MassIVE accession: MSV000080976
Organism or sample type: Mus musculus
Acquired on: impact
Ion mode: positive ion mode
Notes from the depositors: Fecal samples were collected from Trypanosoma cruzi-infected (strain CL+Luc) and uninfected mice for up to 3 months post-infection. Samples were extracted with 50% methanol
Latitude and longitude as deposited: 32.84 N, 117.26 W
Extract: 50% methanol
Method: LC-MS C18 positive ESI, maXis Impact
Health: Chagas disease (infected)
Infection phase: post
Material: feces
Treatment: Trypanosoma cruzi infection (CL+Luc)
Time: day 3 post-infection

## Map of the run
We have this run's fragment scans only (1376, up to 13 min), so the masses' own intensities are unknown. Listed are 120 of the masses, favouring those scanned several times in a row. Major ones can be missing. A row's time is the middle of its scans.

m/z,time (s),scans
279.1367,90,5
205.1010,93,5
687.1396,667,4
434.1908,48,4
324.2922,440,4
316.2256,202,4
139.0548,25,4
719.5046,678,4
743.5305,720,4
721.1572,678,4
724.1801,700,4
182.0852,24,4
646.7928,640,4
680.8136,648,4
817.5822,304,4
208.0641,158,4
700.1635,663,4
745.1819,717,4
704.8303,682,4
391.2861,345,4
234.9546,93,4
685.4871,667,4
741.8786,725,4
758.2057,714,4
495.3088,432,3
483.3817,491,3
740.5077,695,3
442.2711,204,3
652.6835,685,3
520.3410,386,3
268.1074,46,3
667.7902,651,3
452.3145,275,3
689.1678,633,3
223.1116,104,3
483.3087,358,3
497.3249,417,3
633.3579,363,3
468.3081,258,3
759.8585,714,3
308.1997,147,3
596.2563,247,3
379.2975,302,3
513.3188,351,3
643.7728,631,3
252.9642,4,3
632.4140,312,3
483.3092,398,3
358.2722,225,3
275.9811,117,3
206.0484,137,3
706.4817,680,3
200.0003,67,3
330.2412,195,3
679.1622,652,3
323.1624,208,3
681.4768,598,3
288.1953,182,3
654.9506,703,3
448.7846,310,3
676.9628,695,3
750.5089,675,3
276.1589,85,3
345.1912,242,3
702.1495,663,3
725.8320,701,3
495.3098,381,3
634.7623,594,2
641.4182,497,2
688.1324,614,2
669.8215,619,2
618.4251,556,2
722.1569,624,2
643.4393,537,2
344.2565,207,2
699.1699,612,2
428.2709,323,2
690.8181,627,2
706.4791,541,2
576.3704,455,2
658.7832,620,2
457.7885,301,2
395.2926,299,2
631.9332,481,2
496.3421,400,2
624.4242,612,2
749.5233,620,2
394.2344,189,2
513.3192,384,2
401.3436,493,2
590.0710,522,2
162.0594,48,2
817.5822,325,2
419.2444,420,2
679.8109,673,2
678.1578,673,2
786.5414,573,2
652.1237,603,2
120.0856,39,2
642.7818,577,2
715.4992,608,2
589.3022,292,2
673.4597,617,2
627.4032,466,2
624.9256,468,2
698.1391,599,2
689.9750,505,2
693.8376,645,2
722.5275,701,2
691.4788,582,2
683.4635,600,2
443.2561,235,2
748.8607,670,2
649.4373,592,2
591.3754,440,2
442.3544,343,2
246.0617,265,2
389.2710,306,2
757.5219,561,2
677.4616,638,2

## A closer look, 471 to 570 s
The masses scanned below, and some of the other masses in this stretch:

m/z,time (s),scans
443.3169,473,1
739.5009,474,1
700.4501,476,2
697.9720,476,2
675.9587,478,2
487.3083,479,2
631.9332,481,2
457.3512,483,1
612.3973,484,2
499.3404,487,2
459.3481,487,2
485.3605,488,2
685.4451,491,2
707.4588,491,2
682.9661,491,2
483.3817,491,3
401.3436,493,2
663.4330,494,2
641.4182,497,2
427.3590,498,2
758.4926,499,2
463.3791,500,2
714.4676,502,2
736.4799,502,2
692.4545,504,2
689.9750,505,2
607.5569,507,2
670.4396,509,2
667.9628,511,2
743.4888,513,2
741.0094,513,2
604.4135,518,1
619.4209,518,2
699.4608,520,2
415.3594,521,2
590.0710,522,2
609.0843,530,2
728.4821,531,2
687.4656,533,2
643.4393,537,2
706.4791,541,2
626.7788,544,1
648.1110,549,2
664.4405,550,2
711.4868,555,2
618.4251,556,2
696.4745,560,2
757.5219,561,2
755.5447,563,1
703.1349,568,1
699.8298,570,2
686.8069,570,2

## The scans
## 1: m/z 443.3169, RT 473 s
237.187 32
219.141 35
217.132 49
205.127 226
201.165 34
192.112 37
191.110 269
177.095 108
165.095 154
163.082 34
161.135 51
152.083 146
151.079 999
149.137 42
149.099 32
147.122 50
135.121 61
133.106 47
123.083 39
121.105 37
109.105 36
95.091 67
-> Tentative composition C28H43O4+. This scan alone may not settle the call. Much of the strong signal is not assigned to this ion.

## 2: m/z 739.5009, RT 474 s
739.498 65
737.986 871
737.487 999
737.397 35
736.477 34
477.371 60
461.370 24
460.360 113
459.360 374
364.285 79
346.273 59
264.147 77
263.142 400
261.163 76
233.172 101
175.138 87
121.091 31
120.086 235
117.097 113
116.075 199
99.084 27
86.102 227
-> Tentative composition C42H67N4O7+. This scan alone may not settle the call.

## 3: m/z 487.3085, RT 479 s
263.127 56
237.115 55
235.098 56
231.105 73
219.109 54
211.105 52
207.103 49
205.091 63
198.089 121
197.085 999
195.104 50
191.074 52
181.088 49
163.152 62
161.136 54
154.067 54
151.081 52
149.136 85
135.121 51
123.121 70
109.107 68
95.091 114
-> Tentative composition C29H43O6+. This scan alone may not settle the call. Much of the strong signal is not assigned to this ion.

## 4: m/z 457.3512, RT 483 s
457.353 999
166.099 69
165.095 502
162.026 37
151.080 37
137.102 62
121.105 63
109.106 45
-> Tentative composition C26H49O6+. This scan alone may not settle the call.

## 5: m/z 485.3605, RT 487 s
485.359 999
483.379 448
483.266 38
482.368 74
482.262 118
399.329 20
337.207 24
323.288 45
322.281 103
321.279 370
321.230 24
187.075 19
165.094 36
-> Ion formula C29H50NaO4+; adduct and structure open. This ion alone may not settle the call.

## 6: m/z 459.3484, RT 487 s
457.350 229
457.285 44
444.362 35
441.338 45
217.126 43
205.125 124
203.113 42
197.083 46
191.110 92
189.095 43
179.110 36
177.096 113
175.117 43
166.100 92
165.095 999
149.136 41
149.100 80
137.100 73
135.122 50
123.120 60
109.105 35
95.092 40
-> Ion formula C29H47O4+; adduct and structure open. This scan alone may not settle the call. Much of the strong signal is not assigned to this ion.

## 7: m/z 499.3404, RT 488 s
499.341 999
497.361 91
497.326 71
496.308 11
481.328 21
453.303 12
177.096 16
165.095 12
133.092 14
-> Ion C29H48NaO5+, likely [M+Na]+ of C29H48O5; structure open.

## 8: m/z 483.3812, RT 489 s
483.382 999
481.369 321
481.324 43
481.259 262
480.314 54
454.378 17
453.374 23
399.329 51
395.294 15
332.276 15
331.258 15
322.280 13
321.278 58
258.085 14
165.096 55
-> Tentative composition C30H52NaO3+. This scan alone may not settle the call.

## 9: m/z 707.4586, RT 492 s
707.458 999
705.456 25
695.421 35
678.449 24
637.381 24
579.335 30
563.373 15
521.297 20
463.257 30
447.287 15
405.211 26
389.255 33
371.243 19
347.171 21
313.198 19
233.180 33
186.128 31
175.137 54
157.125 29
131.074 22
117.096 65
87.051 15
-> Tentative composition C34H68NaO13+. This scan alone may not settle the call.

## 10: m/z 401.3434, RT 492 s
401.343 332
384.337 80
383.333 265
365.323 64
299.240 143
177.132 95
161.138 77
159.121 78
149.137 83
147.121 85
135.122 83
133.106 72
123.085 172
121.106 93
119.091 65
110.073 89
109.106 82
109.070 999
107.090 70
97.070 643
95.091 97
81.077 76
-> Ion C27H45O2+, likely [M+H]+ of C27H44O2; structure open. Much of the strong signal is not assigned to this ion.

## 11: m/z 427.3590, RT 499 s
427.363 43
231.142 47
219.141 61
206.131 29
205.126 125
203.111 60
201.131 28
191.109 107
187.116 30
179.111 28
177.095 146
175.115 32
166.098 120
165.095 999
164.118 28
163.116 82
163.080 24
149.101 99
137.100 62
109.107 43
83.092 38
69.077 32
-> Tentative composition C29H47O2+. This scan alone may not settle the call. Much of the strong signal is not assigned to this ion.

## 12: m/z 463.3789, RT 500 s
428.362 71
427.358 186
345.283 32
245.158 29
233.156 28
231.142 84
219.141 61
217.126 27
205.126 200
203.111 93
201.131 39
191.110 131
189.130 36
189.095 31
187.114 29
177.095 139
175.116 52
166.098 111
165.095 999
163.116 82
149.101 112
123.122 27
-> Tentative composition C29H51O4+. This ion alone may not settle the call. Much of the strong signal is not assigned to this ion.

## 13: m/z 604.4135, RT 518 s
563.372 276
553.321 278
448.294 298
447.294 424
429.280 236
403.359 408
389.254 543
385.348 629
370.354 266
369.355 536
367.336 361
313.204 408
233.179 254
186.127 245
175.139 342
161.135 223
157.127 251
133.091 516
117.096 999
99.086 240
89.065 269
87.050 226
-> Tentative composition C28H62NO10S+. This spectrum alone may not be enough to confirm it.

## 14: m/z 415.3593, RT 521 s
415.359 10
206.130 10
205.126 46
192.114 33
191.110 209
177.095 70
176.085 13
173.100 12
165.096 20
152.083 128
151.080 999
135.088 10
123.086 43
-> Tentative formulas, best first: C25H51O2S+, score 0.14.

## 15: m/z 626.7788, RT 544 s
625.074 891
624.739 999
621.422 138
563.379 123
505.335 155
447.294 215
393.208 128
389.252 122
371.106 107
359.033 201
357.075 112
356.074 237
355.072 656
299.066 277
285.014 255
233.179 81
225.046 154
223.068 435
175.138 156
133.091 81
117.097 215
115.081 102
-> Likely siloxane background ion. Estimated probability 0.95.

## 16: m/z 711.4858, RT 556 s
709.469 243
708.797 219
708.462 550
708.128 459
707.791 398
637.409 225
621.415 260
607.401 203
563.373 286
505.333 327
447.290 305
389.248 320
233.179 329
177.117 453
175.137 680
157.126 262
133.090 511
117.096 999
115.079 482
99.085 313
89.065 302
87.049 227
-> Not annotated.

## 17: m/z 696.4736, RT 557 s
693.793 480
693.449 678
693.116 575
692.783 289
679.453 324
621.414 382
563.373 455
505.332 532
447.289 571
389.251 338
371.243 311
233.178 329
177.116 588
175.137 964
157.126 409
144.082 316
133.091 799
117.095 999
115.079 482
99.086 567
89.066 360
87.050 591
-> Losses from the precursor: NH3 to 679.453. Small ions: 144.082 C10H10N+.

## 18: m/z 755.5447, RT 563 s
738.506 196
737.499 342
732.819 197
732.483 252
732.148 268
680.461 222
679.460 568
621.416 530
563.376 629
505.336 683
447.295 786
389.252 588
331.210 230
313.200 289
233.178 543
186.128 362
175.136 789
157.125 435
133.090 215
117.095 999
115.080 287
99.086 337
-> Small ions: 157.125 C9H17O2+.

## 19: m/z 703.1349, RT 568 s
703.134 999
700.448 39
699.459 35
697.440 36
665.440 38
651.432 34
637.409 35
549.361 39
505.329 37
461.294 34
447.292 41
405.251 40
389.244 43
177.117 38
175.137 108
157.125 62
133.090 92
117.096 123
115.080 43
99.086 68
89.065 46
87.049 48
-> Unknown.

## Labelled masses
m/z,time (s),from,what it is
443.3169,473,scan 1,tentatively C28H43O4+ (the spectrum may be mixed)
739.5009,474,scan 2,tentatively C42H67N4O7+
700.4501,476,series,"likely a PEG-type polymer or detergent, one of a series with steps of C2H4O"
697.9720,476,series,"likely a PEG-type polymer or detergent, one of a series with steps of C2H4O"
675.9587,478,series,"likely a PEG-type polymer or detergent, one of a series with steps of C2H4O"
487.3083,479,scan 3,tentatively C29H43O6+ (the spectrum may be mixed)
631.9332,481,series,"likely a PEG-type polymer or detergent, one of a series with steps of C2H4O"
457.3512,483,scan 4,tentatively C26H49O6+
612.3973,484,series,"likely a PEG-type polymer or detergent, one of a series with steps of C2H4O"
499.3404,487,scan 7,probably C29H48O5 [M+Na]+
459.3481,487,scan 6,probably C29H47O4+ (the spectrum may be mixed)
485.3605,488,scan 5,probably C29H50NaO4+
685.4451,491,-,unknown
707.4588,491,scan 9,tentatively C34H68NaO13+
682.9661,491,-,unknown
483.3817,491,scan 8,tentatively C30H52NaO3+
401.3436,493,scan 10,probably C27H44O2 [M+H]+ (the spectrum may be mixed)
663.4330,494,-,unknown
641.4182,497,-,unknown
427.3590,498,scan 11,tentatively C29H47O2+ (the spectrum may be mixed)
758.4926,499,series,"likely a PEG-type polymer or detergent, one of a series with steps of C2H4O"
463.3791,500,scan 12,tentatively C29H51O4+ (the spectrum may be mixed)
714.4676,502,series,"likely a PEG-type polymer or detergent, one of a series with steps of C2H4O"
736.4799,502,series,"likely a PEG-type polymer or detergent, one of a series with steps of C2H4O"
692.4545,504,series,"likely a PEG-type polymer or detergent, one of a series with steps of C2H4O"
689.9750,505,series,"likely a PEG-type polymer or detergent, one of a series with steps of C2H4O"
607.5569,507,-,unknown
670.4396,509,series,"likely a PEG-type polymer or detergent, one of a series with steps of C2H4O"
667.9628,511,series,"likely a PEG-type polymer or detergent, one of a series with steps of C2H4O"
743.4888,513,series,"likely a PEG-type polymer or detergent, one of a series with steps of C2H4O"
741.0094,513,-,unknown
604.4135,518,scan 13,tentatively C28H62NO10S+
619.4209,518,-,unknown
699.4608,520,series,"likely a PEG-type polymer or detergent, one of a series with steps of C2H4O"
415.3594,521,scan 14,unknown
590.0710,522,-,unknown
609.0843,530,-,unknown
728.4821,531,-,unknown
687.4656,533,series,"likely a PEG-type polymer or detergent, one of a series with steps of C2H4O"
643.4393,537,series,"likely a PEG-type polymer or detergent, one of a series with steps of C2H4O"
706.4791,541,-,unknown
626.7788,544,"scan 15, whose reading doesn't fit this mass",unknown
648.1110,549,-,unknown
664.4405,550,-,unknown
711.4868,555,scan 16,unknown
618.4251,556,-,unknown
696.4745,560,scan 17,unknown
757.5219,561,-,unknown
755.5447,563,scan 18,unknown
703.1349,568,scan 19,unknown
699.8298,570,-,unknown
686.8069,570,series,"likely a PEG-type polymer or detergent, one of a series with steps of C2H4O"